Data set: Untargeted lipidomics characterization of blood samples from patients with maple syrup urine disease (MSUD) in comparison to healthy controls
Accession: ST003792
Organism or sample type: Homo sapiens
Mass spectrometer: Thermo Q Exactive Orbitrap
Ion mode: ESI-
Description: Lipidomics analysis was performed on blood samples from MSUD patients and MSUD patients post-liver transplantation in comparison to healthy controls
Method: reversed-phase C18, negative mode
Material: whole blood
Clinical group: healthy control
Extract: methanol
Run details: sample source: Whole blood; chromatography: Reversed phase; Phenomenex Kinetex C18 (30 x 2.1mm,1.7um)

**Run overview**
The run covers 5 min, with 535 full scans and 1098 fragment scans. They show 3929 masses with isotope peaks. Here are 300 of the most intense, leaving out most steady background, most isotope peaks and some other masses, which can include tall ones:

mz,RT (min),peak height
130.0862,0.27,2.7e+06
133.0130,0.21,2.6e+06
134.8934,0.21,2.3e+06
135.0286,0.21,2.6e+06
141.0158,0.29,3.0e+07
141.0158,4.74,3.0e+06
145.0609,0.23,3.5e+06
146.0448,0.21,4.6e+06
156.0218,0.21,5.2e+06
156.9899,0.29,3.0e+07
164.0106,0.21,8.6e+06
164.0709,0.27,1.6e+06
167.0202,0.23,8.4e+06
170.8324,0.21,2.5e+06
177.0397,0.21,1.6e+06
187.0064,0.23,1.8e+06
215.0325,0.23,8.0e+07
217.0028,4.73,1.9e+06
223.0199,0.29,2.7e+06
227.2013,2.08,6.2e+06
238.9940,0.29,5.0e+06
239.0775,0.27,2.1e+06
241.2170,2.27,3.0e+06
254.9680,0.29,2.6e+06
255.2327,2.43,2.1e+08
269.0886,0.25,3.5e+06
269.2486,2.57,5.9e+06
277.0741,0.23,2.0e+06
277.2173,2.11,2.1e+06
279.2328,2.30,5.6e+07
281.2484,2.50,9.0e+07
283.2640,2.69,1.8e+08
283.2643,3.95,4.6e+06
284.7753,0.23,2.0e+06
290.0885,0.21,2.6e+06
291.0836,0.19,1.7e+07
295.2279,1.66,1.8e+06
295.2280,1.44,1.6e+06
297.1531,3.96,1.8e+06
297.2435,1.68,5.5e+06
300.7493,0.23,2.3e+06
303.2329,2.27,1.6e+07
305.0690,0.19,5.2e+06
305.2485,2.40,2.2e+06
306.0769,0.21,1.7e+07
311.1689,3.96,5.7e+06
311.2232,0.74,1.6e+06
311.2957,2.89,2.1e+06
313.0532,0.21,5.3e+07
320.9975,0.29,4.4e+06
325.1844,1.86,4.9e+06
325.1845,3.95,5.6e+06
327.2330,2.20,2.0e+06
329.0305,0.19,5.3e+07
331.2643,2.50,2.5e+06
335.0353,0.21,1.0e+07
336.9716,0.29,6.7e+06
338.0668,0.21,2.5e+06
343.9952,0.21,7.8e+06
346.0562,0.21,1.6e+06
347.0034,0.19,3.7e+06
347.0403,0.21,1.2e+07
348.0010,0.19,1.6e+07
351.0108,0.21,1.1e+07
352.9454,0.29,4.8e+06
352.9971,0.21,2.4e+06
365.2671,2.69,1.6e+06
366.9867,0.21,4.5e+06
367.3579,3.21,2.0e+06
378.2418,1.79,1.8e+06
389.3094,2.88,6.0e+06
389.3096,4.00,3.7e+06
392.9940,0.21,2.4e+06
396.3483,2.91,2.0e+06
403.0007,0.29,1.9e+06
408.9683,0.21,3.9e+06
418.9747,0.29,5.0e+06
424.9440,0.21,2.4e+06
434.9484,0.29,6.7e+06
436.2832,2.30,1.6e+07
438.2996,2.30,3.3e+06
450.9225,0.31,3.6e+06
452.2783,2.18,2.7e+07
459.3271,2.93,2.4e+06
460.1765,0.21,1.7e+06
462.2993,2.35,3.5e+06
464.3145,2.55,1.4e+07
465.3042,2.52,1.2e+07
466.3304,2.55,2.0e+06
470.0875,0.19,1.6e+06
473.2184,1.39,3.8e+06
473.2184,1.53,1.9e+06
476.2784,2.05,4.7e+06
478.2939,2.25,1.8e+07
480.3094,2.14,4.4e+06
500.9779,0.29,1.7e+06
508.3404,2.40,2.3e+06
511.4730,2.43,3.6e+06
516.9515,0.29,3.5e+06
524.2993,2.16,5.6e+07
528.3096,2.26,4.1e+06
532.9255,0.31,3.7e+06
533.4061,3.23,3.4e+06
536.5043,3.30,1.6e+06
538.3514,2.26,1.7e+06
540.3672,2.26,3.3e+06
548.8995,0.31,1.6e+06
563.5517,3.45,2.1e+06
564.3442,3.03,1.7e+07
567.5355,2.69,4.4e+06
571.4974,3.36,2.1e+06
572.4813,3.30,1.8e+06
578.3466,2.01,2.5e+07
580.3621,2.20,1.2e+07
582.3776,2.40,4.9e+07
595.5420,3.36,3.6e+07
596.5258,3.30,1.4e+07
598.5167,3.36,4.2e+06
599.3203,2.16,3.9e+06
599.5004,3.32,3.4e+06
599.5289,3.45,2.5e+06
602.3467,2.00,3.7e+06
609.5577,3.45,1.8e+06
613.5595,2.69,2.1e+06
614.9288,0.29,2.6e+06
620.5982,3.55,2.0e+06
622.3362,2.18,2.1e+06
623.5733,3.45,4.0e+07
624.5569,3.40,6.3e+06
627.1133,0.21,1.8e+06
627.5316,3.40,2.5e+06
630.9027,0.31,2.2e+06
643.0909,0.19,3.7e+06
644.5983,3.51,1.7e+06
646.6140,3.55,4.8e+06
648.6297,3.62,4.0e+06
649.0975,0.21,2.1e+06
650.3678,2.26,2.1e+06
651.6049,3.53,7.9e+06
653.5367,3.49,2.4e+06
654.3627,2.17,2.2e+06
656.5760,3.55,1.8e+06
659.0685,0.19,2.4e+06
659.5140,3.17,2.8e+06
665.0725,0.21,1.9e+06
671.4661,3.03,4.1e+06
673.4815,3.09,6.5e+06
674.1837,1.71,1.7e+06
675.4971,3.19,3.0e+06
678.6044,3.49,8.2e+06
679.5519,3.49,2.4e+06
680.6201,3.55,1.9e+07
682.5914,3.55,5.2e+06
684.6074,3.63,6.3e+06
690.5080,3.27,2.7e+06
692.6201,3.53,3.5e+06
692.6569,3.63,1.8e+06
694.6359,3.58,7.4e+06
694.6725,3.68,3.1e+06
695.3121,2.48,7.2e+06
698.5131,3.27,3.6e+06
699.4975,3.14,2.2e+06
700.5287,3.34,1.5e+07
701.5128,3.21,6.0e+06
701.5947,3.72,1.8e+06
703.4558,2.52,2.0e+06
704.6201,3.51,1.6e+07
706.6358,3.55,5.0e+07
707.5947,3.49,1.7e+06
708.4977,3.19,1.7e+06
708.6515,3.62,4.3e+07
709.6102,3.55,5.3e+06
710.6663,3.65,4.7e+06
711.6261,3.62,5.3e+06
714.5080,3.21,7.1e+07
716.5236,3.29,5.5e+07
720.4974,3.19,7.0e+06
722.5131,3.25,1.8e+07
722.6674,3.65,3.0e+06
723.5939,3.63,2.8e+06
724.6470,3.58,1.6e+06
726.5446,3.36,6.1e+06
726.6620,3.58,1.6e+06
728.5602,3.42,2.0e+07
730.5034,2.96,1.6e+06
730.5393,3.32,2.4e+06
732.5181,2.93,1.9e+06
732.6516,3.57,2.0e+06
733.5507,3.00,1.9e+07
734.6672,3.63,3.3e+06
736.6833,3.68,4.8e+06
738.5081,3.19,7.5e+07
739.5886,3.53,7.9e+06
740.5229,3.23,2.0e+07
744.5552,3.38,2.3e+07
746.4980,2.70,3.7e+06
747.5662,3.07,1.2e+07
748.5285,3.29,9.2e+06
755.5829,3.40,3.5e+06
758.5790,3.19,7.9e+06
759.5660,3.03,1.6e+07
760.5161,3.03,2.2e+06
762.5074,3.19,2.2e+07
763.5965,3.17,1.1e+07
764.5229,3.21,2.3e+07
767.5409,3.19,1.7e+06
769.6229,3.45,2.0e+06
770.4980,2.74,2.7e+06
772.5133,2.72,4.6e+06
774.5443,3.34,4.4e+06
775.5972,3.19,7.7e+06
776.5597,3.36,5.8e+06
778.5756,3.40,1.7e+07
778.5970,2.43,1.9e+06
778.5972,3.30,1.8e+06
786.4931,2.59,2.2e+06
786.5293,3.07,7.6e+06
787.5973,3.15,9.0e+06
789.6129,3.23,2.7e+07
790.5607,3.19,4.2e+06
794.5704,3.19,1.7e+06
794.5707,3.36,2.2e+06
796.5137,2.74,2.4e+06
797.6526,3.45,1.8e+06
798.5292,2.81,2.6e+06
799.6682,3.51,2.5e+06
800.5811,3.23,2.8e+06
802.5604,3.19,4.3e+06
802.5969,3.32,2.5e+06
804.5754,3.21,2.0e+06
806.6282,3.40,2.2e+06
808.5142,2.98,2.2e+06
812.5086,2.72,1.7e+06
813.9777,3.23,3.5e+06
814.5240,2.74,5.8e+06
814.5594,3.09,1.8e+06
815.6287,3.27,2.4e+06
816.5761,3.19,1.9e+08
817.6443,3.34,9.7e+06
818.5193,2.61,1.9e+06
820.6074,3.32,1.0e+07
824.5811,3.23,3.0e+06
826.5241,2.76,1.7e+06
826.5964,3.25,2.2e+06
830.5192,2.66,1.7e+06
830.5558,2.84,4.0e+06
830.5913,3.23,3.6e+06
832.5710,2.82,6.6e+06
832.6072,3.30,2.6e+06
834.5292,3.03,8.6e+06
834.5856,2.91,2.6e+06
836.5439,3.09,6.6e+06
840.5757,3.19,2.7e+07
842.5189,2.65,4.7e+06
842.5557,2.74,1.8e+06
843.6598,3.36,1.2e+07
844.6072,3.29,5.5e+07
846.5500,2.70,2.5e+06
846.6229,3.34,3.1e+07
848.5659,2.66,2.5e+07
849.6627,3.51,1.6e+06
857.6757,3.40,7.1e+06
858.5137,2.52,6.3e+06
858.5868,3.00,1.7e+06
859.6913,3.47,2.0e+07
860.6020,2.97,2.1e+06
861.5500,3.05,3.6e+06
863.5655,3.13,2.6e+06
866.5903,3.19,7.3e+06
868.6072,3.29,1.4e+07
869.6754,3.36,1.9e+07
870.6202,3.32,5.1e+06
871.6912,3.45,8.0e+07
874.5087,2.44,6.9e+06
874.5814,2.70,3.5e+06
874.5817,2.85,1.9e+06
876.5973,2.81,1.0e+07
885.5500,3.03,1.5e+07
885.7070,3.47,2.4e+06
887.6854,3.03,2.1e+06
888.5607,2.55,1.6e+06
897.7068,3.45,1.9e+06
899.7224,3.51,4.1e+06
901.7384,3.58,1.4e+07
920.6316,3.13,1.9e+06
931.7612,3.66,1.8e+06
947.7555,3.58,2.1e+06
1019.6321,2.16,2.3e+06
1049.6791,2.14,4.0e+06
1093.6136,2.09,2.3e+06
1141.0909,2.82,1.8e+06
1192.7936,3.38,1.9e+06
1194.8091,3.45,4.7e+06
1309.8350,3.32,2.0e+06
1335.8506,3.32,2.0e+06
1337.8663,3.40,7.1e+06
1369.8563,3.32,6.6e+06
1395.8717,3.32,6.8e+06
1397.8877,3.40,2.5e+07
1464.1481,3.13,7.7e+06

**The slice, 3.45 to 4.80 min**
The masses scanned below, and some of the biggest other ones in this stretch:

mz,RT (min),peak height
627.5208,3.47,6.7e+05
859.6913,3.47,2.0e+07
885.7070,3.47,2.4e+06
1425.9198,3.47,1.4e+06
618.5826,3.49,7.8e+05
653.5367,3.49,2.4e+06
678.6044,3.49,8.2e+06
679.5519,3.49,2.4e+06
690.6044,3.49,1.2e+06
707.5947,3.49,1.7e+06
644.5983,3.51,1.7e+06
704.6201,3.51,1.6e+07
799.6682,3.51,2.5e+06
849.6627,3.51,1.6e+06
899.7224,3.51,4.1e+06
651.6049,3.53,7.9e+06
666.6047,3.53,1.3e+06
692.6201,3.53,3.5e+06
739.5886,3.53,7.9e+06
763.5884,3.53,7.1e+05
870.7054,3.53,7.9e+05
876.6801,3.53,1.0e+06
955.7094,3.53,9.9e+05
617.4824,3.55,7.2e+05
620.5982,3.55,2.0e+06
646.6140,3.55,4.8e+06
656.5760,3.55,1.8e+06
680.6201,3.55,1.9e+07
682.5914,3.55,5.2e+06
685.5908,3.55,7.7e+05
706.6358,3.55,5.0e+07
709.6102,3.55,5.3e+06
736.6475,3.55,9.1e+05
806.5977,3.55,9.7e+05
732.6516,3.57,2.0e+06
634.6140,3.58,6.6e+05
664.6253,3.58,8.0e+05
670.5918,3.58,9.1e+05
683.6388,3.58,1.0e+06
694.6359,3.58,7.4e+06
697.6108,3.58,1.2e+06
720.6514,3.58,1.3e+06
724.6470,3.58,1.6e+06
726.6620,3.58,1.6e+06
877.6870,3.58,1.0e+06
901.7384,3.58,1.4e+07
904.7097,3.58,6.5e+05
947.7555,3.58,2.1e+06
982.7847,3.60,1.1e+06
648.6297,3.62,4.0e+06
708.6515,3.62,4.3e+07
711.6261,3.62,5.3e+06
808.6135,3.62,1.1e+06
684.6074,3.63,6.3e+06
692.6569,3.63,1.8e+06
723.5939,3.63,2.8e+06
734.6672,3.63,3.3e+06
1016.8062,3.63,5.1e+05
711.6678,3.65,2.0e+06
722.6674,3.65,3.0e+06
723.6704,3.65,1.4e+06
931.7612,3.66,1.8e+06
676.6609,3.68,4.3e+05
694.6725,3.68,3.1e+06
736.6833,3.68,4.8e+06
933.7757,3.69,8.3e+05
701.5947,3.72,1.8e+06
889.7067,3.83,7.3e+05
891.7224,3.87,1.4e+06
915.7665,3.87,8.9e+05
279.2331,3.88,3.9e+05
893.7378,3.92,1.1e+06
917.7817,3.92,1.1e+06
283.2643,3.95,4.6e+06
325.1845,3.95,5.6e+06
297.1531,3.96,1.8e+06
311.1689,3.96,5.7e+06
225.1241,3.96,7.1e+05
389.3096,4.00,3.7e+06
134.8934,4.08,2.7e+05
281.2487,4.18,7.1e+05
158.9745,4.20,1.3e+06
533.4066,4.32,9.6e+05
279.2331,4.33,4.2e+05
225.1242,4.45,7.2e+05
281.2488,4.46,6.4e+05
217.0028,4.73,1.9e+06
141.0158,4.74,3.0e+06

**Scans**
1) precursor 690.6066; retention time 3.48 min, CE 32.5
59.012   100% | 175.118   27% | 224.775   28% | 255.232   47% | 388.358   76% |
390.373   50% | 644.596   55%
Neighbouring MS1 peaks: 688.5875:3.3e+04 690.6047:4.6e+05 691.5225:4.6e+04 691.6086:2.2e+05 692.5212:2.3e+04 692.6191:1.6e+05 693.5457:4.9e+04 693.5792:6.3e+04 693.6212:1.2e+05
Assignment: The ion is C43H80NO5-. This scan alone may not settle the call.

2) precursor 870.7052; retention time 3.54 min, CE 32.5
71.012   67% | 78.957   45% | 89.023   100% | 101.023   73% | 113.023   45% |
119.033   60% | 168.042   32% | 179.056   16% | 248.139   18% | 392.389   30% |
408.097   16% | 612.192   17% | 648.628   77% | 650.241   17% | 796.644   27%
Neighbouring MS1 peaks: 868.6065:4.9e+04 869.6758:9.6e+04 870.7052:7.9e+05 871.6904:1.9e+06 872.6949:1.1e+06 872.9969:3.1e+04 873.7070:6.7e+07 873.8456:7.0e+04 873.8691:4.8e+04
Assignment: The ion is C50H96NO10-. Much of the strong signal is not assigned to this ion.

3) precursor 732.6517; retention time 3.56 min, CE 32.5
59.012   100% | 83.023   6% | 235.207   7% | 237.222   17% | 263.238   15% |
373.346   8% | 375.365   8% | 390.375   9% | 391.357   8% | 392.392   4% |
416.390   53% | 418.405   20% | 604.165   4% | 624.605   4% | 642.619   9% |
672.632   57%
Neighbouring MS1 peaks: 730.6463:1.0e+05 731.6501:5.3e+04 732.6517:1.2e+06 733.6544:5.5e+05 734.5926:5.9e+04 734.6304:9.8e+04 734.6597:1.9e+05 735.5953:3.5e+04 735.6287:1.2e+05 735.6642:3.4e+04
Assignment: Best ion formula, uncertain: C46H86NO5-.

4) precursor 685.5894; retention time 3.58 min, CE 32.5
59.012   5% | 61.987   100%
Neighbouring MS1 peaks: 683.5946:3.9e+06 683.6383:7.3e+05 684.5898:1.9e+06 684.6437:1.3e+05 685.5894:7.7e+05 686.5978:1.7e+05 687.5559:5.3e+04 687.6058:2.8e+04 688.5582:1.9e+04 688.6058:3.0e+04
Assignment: Reads as inorganic or metal-containing ion.

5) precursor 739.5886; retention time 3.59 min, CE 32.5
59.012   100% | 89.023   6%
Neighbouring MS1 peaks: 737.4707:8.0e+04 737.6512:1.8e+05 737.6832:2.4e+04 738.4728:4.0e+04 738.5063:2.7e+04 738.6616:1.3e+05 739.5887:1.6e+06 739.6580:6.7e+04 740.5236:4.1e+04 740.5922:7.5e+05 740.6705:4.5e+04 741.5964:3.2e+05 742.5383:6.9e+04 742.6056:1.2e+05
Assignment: Best ion formula, uncertain: C47H79O6-. Much of the strong signal is not assigned to this ion.

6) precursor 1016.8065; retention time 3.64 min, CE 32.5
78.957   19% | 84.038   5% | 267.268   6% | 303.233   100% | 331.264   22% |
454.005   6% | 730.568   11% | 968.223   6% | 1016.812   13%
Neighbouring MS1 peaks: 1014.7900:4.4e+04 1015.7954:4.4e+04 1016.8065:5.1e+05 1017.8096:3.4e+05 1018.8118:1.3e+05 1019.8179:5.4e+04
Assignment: Best ion formula, uncertain: C61H111NO8P-.
Peak assignments:
267.268 C18H35O-
303.233 C20H31O2-
331.264 C22H35O2-
730.568 C45H79O5P-•
1016.812 C61H111NO8P- precursor

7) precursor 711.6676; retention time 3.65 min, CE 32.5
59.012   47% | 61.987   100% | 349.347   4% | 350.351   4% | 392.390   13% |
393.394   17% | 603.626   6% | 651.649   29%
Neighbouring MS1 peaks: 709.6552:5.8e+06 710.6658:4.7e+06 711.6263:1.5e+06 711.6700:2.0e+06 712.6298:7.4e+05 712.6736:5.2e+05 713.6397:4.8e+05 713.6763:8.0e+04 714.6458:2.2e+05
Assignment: Best ion formula, uncertain: C44H88NO5-. What was isolated is the M+1 isotope of that ion.

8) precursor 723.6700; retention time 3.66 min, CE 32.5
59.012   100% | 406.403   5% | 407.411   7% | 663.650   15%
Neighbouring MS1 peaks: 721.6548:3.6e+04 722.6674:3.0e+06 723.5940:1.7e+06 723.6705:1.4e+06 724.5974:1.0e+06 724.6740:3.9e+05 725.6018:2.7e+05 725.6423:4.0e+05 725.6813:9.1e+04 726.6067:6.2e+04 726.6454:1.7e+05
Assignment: The ion is C45H88NO5-. What was isolated is the M+1 isotope of that ion. The spectrum may be mixed.

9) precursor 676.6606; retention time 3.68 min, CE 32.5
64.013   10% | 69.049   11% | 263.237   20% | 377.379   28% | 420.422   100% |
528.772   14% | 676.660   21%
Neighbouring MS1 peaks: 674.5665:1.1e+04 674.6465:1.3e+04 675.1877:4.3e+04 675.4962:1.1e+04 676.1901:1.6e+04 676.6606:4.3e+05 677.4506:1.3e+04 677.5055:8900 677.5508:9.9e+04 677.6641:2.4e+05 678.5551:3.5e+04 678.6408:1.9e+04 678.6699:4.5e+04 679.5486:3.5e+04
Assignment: Best ion formula, uncertain: C44H86NO3-.

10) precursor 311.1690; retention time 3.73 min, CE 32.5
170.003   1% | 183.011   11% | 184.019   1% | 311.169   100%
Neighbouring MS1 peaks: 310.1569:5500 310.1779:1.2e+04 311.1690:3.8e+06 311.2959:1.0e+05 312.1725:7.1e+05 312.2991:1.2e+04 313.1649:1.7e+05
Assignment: Likely formula C17H28O3S ([M-H]-, ion C17H27O3S-). Class: Benzene and substituted derivatives.
Structure candidates for C17H28O3S [M-H]-, most likely first:
4-undecan-3-ylbenzenesulfonic acid, CCCCCCCCC(CC)c1ccc(S(=O)(=O)O)cc1 (0.13)
4-undecan-6-ylbenzenesulfonic acid, CCCCCC(CCCCC)c1ccc(S(=O)(=O)O)cc1 (0.11)
C11-LAS, CCCCCCC(CCCC)c1ccc(S(=O)(=O)O)cc1 (0.07)
4-undecan-2-ylbenzenesulfonic acid, CCCCCCCCCC(C)c1ccc(S(=O)(=O)O)cc1 (0.07)
none of these (0.62)
Peak assignments:
183.011 C8H7O3S-
311.169 C17H27O3S- precursor

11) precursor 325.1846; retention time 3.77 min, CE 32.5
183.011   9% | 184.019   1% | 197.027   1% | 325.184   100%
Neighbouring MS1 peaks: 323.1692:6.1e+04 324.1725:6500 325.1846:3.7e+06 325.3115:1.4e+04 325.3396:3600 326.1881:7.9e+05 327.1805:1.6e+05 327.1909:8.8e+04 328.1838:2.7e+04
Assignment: Likely formula C18H30O3S ([M-H]-, ion C18H29O3S-). Class: Benzene and substituted derivatives.
Structure candidates for C18H30O3S [M-H]-, most likely first:
4-dodecan-3-ylbenzenesulfonic acid, CCCCCCCCCC(CC)c1ccc(S(=O)(=O)O)cc1 (0.15)
4-dodecan-6-ylbenzenesulfonic acid, CCCCCCC(CCCCC)c1ccc(S(=O)(=O)O)cc1 (0.12)
4-dodecan-2-ylbenzenesulfonic acid, CCCCCCCCCCC(C)c1ccc(S(=O)(=O)O)cc1 (0.06)
Dodecylbenzenesulfonic acid, CCCCCCCCCCCCc1ccc(S(=O)(=O)O)cc1 (0.05)
none of these (0.62)
Peak assignments:
183.011 C8H7O3S-
197.027 C9H9O3S-
325.184 C18H29O3S- precursor

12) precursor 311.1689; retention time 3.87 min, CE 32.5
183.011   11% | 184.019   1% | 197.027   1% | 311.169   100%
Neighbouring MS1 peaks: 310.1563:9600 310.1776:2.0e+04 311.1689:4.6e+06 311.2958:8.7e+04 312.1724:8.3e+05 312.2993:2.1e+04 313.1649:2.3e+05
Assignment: Likely formula C17H28O3S ([M-H]-, ion C17H27O3S-). Class: Benzene and substituted derivatives.
Structure candidates for C17H28O3S [M-H]-, most likely first:
4-undecan-3-ylbenzenesulfonic acid, CCCCCCCCC(CC)c1ccc(S(=O)(=O)O)cc1 (0.13)
4-undecan-6-ylbenzenesulfonic acid, CCCCCC(CCCCC)c1ccc(S(=O)(=O)O)cc1 (0.11)
C11-LAS, CCCCCCC(CCCC)c1ccc(S(=O)(=O)O)cc1 (0.07)
4-undecan-2-ylbenzenesulfonic acid, CCCCCCCCCC(C)c1ccc(S(=O)(=O)O)cc1 (0.07)
none of these (0.62)
Peak assignments:
183.011 C8H7O3S-
184.019 C8H8O3S-•
197.027 C9H9O3S-
311.169 C17H27O3S- precursor

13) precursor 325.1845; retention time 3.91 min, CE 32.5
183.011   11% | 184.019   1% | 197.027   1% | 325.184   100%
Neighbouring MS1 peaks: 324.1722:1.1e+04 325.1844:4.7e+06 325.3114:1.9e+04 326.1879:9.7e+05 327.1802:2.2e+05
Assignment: Likely formula C18H30O3S ([M-H]-, ion C18H29O3S-). Class: Benzene and substituted derivatives.
Structure candidates for C18H30O3S [M-H]-, most likely first:
4-dodecan-3-ylbenzenesulfonic acid, CCCCCCCCCC(CC)c1ccc(S(=O)(=O)O)cc1 (0.15)
4-dodecan-6-ylbenzenesulfonic acid, CCCCCCC(CCCCC)c1ccc(S(=O)(=O)O)cc1 (0.12)
4-dodecan-2-ylbenzenesulfonic acid, CCCCCCCCCCC(C)c1ccc(S(=O)(=O)O)cc1 (0.06)
Dodecylbenzenesulfonic acid, CCCCCCCCCCCCc1ccc(S(=O)(=O)O)cc1 (0.05)
none of these (0.62)
Peak assignments:
183.011 C8H7O3S-
197.027 C9H9O3S-
325.184 C18H29O3S- precursor

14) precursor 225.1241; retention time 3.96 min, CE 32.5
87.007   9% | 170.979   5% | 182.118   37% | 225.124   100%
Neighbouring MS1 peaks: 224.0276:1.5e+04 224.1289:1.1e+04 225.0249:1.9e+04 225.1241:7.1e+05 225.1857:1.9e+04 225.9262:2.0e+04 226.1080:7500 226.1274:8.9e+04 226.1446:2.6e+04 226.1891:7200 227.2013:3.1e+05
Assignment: Likely formula C11H18N2O3 ([M-H]-, ion C11H17N2O3-). Class: Diazines. This scan alone may not settle the call.
Structure candidates for C11H18N2O3 [M-H]-, most likely first:
pentobarbital, CCCC(C)C1(CC)C(=O)NC(=O)NC1=O (0.24)
Amobarbital, CCC1(CCC(C)C)C(=O)N=C(O)NC1=O (0.18)
5-ethyl-5-pentan-3-yl-1,3-diazinane-2,4,6-trione, CCC(CC)C1(CC)C(=O)NC(=O)NC1=O (0.05)
5-ethyl-5-pentyl-1,3-diazinane-2,4,6-trione, CCCCCC1(CC)C(=O)NC(=O)NC1=O (0.05)
5-butyl-5-propyl-1,3-diazinane-2,4,6-trione, CCCCC1(CCC)C(=O)NC(=O)NC1=O (0.03)
none of these (0.45)
Peak assignments:
182.118 C10H16NO2-
225.124 C11H17N2O3- precursor

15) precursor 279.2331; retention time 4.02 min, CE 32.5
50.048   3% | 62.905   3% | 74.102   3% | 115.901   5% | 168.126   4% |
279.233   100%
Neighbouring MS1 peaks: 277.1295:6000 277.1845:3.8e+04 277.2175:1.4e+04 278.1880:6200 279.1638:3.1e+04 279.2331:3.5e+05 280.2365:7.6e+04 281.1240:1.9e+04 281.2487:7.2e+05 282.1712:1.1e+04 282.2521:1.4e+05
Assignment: Best ion formula, uncertain: C18H31O2-.

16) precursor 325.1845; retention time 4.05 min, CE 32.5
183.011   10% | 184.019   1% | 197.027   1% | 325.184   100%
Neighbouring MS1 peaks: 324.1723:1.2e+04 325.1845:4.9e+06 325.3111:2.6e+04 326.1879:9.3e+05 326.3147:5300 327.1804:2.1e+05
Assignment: Likely formula C18H30O3S ([M-H]-, ion C18H29O3S-). Class: Benzene and substituted derivatives.
Structure candidates for C18H30O3S [M-H]-, most likely first:
4-dodecan-3-ylbenzenesulfonic acid, CCCCCCCCCC(CC)c1ccc(S(=O)(=O)O)cc1 (0.15)
4-dodecan-6-ylbenzenesulfonic acid, CCCCCCC(CCCCC)c1ccc(S(=O)(=O)O)cc1 (0.12)
4-dodecan-2-ylbenzenesulfonic acid, CCCCCCCCCCC(C)c1ccc(S(=O)(=O)O)cc1 (0.06)
Dodecylbenzenesulfonic acid, CCCCCCCCCCCCc1ccc(S(=O)(=O)O)cc1 (0.05)
none of these (0.62)
Peak assignments:
183.011 C8H7O3S-
197.027 C9H9O3S-
325.184 C18H29O3S- precursor

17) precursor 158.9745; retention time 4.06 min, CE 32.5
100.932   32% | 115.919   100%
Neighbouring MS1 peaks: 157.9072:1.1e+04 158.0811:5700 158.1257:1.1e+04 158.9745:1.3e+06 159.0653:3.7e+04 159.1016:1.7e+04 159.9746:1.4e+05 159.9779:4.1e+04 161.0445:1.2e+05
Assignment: Reads as inorganic or metal-containing ion.

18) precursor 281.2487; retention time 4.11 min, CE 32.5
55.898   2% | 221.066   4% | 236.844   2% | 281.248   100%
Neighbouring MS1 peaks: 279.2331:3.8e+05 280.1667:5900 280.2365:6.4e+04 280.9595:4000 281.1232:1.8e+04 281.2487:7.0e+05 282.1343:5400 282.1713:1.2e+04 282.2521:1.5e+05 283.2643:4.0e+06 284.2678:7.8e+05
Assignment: The ion is C18H33O2-.

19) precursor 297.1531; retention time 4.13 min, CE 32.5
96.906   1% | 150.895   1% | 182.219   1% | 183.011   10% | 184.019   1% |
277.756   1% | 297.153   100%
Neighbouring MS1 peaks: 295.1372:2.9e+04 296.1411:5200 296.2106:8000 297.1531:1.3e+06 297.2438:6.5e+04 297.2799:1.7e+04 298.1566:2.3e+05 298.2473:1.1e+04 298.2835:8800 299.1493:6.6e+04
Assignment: Best ion formula, uncertain: C16H25O3S-.
Structure candidates for C16H26O3S [M-H]-, most likely first:
4-decan-3-ylbenzenesulfonic acid, CCCCCCCC(CC)c1ccc(S(=O)(=O)O)cc1 (0.11)
4-decylbenzenesulfonic acid, CCCCCCCCCCc1ccc(S(=O)(=O)O)cc1 (0.04)
none of these (0.85)
Peak assignments:
183.011 C8H7O3S-
297.153 C16H25O3S- precursor

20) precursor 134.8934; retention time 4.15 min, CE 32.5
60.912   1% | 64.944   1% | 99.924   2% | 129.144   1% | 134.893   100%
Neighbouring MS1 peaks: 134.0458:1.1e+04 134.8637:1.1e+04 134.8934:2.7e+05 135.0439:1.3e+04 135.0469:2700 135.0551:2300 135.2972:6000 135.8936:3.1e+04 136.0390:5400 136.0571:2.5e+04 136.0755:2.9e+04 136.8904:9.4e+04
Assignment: Reads as inorganic or metal-containing ion.

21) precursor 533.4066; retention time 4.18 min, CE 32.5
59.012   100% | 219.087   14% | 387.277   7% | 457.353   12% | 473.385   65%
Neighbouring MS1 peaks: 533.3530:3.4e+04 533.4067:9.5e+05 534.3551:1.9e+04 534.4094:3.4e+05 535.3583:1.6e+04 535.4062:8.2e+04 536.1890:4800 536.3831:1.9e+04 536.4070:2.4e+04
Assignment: Neutral losses: C2H4O2 to 473.385. Ranked ion formulas (unconfirmed): C30H53N4O4-, score 0.10.

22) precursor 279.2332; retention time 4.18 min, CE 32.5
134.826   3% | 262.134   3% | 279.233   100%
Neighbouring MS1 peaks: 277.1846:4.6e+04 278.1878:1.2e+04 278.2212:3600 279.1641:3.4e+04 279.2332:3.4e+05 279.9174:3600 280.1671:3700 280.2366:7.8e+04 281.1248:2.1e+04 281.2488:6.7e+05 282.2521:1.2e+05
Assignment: Best ion formula, uncertain: C18H31O2-. This scan alone may not settle the call.

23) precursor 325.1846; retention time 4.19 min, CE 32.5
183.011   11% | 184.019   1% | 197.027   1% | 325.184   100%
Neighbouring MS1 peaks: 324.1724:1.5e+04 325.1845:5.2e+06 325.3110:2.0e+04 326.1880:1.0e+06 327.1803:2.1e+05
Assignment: Likely formula C18H30O3S ([M-H]-, ion C18H29O3S-). Class: Benzene and substituted derivatives.
Structure candidates for C18H30O3S [M-H]-, most likely first:
4-dodecan-3-ylbenzenesulfonic acid, CCCCCCCCCC(CC)c1ccc(S(=O)(=O)O)cc1 (0.15)
4-dodecan-6-ylbenzenesulfonic acid, CCCCCCC(CCCCC)c1ccc(S(=O)(=O)O)cc1 (0.12)
4-dodecan-2-ylbenzenesulfonic acid, CCCCCCCCCCC(C)c1ccc(S(=O)(=O)O)cc1 (0.06)
Dodecylbenzenesulfonic acid, CCCCCCCCCCCCc1ccc(S(=O)(=O)O)cc1 (0.05)
none of these (0.62)
Peak assignments:
183.011 C8H7O3S-
197.027 C9H9O3S-
325.184 C18H29O3S- precursor

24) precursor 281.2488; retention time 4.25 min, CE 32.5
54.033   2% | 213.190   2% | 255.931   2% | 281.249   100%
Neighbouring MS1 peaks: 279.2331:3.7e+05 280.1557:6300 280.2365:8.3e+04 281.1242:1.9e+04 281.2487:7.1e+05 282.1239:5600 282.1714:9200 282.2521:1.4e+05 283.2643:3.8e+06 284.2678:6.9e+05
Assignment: The ion is C18H33O2-.

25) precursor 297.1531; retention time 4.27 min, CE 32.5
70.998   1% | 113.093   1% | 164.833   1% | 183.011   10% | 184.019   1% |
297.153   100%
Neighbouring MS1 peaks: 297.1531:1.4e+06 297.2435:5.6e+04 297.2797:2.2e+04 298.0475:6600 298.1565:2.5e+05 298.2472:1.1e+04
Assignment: Likely formula C16H26O3S ([M-H]-, ion C16H25O3S-).
Structure candidates for C16H26O3S [M-H]-, most likely first:
4-decan-3-ylbenzenesulfonic acid, CCCCCCCC(CC)c1ccc(S(=O)(=O)O)cc1 (0.19)
4-decylbenzenesulfonic acid, CCCCCCCCCCc1ccc(S(=O)(=O)O)cc1 (0.04)
4-(7-methylnonan-3-yl)benzenesulfonic acid, CCC(C)CCCC(CC)c1ccc(S(=O)(=O)O)cc1 (0.04)
none of these (0.73)
Peak assignments:
183.011 C8H7O3S-
297.153 C16H25O3S- precursor

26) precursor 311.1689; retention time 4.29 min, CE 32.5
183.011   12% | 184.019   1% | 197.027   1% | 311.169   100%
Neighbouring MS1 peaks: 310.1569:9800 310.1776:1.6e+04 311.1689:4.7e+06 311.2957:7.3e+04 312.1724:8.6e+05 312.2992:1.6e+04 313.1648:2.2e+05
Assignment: Likely formula C17H28O3S ([M-H]-, ion C17H27O3S-). Class: Benzene and substituted derivatives.
Structure candidates for C17H28O3S [M-H]-, most likely first:
4-undecan-3-ylbenzenesulfonic acid, CCCCCCCCC(CC)c1ccc(S(=O)(=O)O)cc1 (0.13)
4-undecan-6-ylbenzenesulfonic acid, CCCCCC(CCCCC)c1ccc(S(=O)(=O)O)cc1 (0.11)
C11-LAS, CCCCCCC(CCCC)c1ccc(S(=O)(=O)O)cc1 (0.07)
4-undecan-2-ylbenzenesulfonic acid, CCCCCCCCCC(C)c1ccc(S(=O)(=O)O)cc1 (0.07)
none of these (0.62)
Peak assignments:
183.011 C8H7O3S-
197.027 C9H9O3S-
311.169 C17H27O3S- precursor

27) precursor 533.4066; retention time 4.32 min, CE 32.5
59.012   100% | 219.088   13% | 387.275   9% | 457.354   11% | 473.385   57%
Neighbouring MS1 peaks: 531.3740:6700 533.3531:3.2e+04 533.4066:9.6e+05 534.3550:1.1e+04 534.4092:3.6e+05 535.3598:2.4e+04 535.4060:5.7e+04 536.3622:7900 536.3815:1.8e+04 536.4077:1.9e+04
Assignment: Neutral losses: C2H4O2 to 473.385. Ranked ion formulas (unconfirmed): C30H53N4O4-, score 0.53. If right, neutral C30H54N4O4, [M-H]-. Assuming C30H53N4O4-: peaks explained: 473.385 C28H49N4O2-, 457.354 C27H45N4O2-, 387.275 C22H35N4O2-, 219.088 C10H11N4O2-.

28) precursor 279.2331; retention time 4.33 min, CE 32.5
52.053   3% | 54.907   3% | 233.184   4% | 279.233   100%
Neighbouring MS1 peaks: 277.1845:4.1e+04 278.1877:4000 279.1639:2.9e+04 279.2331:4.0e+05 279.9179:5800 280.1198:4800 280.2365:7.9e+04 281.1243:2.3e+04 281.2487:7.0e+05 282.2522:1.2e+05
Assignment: Best ion formula, uncertain: C18H31O2-.

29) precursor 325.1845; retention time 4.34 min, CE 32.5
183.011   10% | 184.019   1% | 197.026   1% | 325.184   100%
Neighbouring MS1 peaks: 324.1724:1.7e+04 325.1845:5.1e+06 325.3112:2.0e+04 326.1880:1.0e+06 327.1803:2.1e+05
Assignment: Likely formula C18H30O3S ([M-H]-, ion C18H29O3S-). Class: Benzene and substituted derivatives.
Structure candidates for C18H30O3S [M-H]-, most likely first:
4-dodecan-3-ylbenzenesulfonic acid, CCCCCCCCCC(CC)c1ccc(S(=O)(=O)O)cc1 (0.15)
4-dodecan-6-ylbenzenesulfonic acid, CCCCCCC(CCCCC)c1ccc(S(=O)(=O)O)cc1 (0.12)
4-dodecan-2-ylbenzenesulfonic acid, CCCCCCCCCCC(C)c1ccc(S(=O)(=O)O)cc1 (0.06)
Dodecylbenzenesulfonic acid, CCCCCCCCCCCCc1ccc(S(=O)(=O)O)cc1 (0.05)
none of these (0.62)
Peak assignments:
183.011 C8H7O3S-
325.184 C18H29O3S- precursor

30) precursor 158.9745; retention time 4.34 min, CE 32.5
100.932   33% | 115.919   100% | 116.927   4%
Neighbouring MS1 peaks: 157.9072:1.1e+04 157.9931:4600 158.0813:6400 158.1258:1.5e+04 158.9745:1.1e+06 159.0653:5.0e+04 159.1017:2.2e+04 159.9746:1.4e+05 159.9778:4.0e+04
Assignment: Reads as inorganic or metal-containing ion.

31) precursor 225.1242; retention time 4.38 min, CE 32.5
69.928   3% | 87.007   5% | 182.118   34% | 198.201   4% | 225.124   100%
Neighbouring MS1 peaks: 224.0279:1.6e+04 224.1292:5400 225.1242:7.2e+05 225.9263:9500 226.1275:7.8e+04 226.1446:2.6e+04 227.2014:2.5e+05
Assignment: Likely formula C11H18N2O3 ([M-H]-, ion C11H17N2O3-). Class: Diazines. This scan alone may not settle the call.
Structure candidates for C11H18N2O3 [M-H]-, most likely first:
pentobarbital, CCCC(C)C1(CC)C(=O)NC(=O)NC1=O (0.24)
Amobarbital, CCC1(CCC(C)C)C(=O)N=C(O)NC1=O (0.18)
5-ethyl-5-pentan-3-yl-1,3-diazinane-2,4,6-trione, CCC(CC)C1(CC)C(=O)NC(=O)NC1=O (0.05)
5-ethyl-5-pentyl-1,3-diazinane-2,4,6-trione, CCCCCC1(CC)C(=O)NC(=O)NC1=O (0.05)
5-butyl-5-propyl-1,3-diazinane-2,4,6-trione, CCCCC1(CCC)C(=O)NC(=O)NC1=O (0.03)
none of these (0.45)
Peak assignments:
182.118 C10H16NO2-
225.124 C11H17N2O3- precursor

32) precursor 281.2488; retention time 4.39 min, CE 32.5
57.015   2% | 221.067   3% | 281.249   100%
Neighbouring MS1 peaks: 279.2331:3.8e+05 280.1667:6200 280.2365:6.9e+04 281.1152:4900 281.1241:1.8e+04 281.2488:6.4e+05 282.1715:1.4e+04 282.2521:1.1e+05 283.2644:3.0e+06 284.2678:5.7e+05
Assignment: The ion is C18H33O2-. This scan alone may not settle the call.

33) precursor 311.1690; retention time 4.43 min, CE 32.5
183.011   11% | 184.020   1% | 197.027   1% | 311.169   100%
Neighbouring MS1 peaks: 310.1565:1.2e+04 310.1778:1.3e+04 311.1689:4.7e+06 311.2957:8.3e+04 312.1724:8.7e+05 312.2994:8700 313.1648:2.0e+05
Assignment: Likely formula C17H28O3S ([M-H]-, ion C17H27O3S-). Class: Benzene and substituted derivatives.
Structure candidates for C17H28O3S [M-H]-, most likely first:
4-undecan-3-ylbenzenesulfonic acid, CCCCCCCCC(CC)c1ccc(S(=O)(=O)O)cc1 (0.13)
4-undecan-6-ylbenzenesulfonic acid, CCCCCC(CCCCC)c1ccc(S(=O)(=O)O)cc1 (0.11)
C11-LAS, CCCCCCC(CCCC)c1ccc(S(=O)(=O)O)cc1 (0.07)
4-undecan-2-ylbenzenesulfonic acid, CCCCCCCCCC(C)c1ccc(S(=O)(=O)O)cc1 (0.07)
none of these (0.62)
Peak assignments:
183.011 C8H7O3S-
197.027 C9H9O3S-
311.169 C17H27O3S- precursor

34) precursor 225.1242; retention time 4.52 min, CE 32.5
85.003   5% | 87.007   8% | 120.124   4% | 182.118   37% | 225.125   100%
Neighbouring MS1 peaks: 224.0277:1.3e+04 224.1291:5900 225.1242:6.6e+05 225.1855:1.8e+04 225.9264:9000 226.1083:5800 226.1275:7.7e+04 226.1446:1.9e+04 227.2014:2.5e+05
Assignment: Likely formula C11H18N2O3 ([M-H]-, ion C11H17N2O3-). Class: Diazines.
Structure candidates for C11H18N2O3 [M-H]-, most likely first:
pentobarbital, CCCC(C)C1(CC)C(=O)NC(=O)NC1=O (0.26)
Amobarbital, CCC1(CCC(C)C)C(=O)N=C(O)NC1=O (0.20)
5-ethyl-5-pentan-3-yl-1,3-diazinane-2,4,6-trione, CCC(CC)C1(CC)C(=O)NC(=O)NC1=O (0.06)
5-ethyl-5-pentyl-1,3-diazinane-2,4,6-trione, CCCCCC1(CC)C(=O)NC(=O)NC1=O (0.05)
5-butyl-5-propyl-1,3-diazinane-2,4,6-trione, CCCCC1(CCC)C(=O)NC(=O)NC1=O (0.03)
none of these (0.40)
Peak assignments:
182.118 C10H16NO2-
225.125 C11H17N2O3- precursor

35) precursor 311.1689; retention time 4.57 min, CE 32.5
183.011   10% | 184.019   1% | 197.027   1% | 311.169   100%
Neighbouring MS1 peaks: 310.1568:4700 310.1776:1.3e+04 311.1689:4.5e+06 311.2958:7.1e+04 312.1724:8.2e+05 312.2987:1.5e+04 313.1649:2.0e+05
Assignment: Likely formula C17H28O3S ([M-H]-, ion C17H27O3S-). Class: Benzene and substituted derivatives.
Structure candidates for C17H28O3S [M-H]-, most likely first:
4-undecan-3-ylbenzenesulfonic acid, CCCCCCCCC(CC)c1ccc(S(=O)(=O)O)cc1 (0.13)
4-undecan-6-ylbenzenesulfonic acid, CCCCCC(CCCCC)c1ccc(S(=O)(=O)O)cc1 (0.11)
C11-LAS, CCCCCCC(CCCC)c1ccc(S(=O)(=O)O)cc1 (0.07)
4-undecan-2-ylbenzenesulfonic acid, CCCCCCCCCC(C)c1ccc(S(=O)(=O)O)cc1 (0.07)
none of these (0.62)
Peak assignments:
183.011 C8H7O3S-
197.027 C9H9O3S-
311.169 C17H27O3S- precursor

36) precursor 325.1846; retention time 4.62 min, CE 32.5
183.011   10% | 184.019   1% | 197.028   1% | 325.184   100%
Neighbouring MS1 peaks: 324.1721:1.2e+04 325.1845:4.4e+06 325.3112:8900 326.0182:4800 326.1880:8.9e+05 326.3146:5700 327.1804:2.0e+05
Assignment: Likely formula C18H30O3S ([M-H]-, ion C18H29O3S-). Class: Benzene and substituted derivatives.
Structure candidates for C18H30O3S [M-H]-, most likely first:
4-dodecan-3-ylbenzenesulfonic acid, CCCCCCCCCC(CC)c1ccc(S(=O)(=O)O)cc1 (0.15)
4-dodecan-6-ylbenzenesulfonic acid, CCCCCCC(CCCCC)c1ccc(S(=O)(=O)O)cc1 (0.12)
4-dodecan-2-ylbenzenesulfonic acid, CCCCCCCCCCC(C)c1ccc(S(=O)(=O)O)cc1 (0.06)
Dodecylbenzenesulfonic acid, CCCCCCCCCCCCc1ccc(S(=O)(=O)O)cc1 (0.05)
none of these (0.62)
Peak assignments:
183.011 C8H7O3S-
197.028 C9H9O3S-
325.184 C18H29O3S- precursor

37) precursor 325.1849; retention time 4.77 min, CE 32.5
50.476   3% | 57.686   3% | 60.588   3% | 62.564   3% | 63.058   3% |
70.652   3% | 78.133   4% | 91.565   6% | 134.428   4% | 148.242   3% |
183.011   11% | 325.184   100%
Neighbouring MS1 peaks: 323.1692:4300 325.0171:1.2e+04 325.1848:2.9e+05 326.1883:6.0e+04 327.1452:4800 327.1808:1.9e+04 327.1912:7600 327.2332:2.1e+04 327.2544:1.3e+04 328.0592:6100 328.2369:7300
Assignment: The ion is C18H29O3S-. This scan alone may not settle the call.

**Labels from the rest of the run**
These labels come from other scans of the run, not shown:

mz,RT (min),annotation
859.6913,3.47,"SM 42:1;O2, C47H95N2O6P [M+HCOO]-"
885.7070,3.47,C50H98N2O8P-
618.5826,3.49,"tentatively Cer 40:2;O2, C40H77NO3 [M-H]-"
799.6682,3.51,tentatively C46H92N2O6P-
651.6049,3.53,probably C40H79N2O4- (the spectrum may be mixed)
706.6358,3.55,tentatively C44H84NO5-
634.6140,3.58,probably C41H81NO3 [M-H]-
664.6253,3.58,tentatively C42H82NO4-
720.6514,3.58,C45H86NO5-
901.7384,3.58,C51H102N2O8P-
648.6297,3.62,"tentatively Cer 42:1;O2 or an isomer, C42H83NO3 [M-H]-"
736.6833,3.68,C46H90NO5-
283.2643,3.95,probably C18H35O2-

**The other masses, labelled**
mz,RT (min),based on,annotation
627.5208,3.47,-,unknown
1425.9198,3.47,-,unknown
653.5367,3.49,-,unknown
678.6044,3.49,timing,probably [M+CH3COO]- of the molecule that gives 618.5826 (tentatively Cer 40:2;O2)
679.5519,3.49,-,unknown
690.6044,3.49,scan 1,"probably C43H80NO5-, which with 644.5983, 704.6201 and 707.5947 fits [M+HCOO]- of C42H79NO3"
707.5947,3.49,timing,probably [M+NO3]- of the molecule that gives 690.6044 (C42H79NO3)
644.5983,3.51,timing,probably [M-H]- of the molecule that gives 690.6044 (C42H79NO3)
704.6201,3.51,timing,probably [M+CH3COO]- of the molecule that gives 690.6044 (C42H79NO3)
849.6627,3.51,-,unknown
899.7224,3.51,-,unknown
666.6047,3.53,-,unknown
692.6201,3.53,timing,probably [M+HCOO]- of the molecule that gives 706.6358 (tentatively C42H81NO3)
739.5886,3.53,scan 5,tentatively C47H79O6- (the spectrum may be mixed)
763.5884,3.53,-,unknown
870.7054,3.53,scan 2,probably C50H96NO10- (the spectrum may be mixed)
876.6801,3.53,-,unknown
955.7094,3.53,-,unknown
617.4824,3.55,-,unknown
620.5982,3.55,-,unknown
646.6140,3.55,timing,probably [M-H]- of the molecule that gives 706.6358 (tentatively C42H81NO3)
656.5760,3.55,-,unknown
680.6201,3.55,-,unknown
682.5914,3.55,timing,probably [M+Cl]- of the molecule that gives 706.6358 (tentatively C42H81NO3)
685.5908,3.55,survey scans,probably an isotope peak of 682.5914
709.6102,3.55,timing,probably [M+NO3]- of the molecule that gives 706.6358 (tentatively C42H81NO3)
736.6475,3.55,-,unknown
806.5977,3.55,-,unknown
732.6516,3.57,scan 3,tentatively C46H86NO5-
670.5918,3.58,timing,probably [M+Cl]- of the molecule that gives 634.6140 (C41H81NO3)
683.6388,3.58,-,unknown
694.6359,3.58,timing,probably [M+CH3COO]- of the molecule that gives 634.6140 (C41H81NO3)
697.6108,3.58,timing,probably [M+NO3]- of the molecule that gives 634.6140 (C41H81NO3)
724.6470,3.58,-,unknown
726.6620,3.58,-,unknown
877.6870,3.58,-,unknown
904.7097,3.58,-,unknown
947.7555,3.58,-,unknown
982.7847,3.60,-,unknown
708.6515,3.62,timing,probably [M+CH3COO]- of the molecule that gives 648.6297 (tentatively Cer 42:1;O2 or an isomer)
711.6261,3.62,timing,probably [M+NO3]- of the molecule that gives 648.6297 (tentatively Cer 42:1;O2 or an isomer)
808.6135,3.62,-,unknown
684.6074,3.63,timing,probably [M+Cl]- of the molecule that gives 648.6297 (tentatively Cer 42:1;O2 or an isomer)
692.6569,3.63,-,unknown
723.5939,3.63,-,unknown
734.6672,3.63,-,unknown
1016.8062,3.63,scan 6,tentatively C61H111NO8P-
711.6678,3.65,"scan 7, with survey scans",probably an isotope peak of 708.6515
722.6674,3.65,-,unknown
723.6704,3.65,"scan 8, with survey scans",probably an isotope peak of 722.6674
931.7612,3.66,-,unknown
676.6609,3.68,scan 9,tentatively C44H86NO3-
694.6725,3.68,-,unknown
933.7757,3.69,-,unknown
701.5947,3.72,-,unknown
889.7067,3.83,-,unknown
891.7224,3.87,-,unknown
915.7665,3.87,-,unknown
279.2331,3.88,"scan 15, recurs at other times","tentatively C18H31O2- (perhaps background, or a peak's tail)"
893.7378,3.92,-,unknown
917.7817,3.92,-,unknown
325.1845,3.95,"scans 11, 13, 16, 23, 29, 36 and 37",probably C18H30O3S [M-H]-
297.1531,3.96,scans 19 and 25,probably C16H26O3S [M-H]-
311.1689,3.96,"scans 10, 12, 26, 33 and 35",probably C17H28O3S [M-H]-
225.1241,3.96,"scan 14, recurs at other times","probably C11H18N2O3 [M-H]- (perhaps background, or a peak's tail)"
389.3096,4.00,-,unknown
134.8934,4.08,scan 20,probably an inorganic or metal-containing ion
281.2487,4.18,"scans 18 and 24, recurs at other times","probably C18H33O2- (perhaps background, or a peak's tail)"
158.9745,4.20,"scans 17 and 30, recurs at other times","probably an inorganic or metal-containing ion (perhaps background, or a peak's tail)"
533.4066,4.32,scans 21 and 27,unknown
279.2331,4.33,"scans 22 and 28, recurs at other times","tentatively C18H31O2- (perhaps background, or a peak's tail)"
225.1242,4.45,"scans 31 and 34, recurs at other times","probably C11H18N2O3 [M-H]- (perhaps background, or a peak's tail)"
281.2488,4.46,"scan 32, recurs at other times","probably C18H33O2- (perhaps background, or a peak's tail)"
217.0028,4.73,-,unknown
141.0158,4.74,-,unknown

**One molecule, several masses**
- At 3.49 min, 2 masses probably come from one molecule, tentatively Cer 40:2;O2 (C40H77NO3): 618.5826 [M-H]- and 678.6044 [M+CH3COO]-.
- At 3.49 min, 4 masses probably come from one molecule, C42H79NO3: 690.6044 [M+HCOO]-, 644.5983 [M-H]-, 704.6201 [M+CH3COO]- and 707.5947 [M+NO3]-.
- At 3.55 min, 5 masses probably come from one molecule, C42H81NO3: 706.6358 [M+CH3COO]-, 646.6140 [M-H]-, 692.6201 [M+HCOO]-, 682.5914 [M+Cl]- and 709.6102 [M+NO3]-.
- At 3.58 min, 4 masses probably come from one molecule, C41H81NO3: 634.6140 [M-H]-, 694.6359 [M+CH3COO]-, 670.5918 [M+Cl]- and 697.6108 [M+NO3]-.
- At 3.62 min, 4 masses probably come from one molecule, tentatively Cer 42:1;O2 or an isomer (C42H83NO3): 648.6297 [M-H]-, 708.6515 [M+CH3COO]-, 684.6074 [M+Cl]- and 711.6261 [M+NO3]-.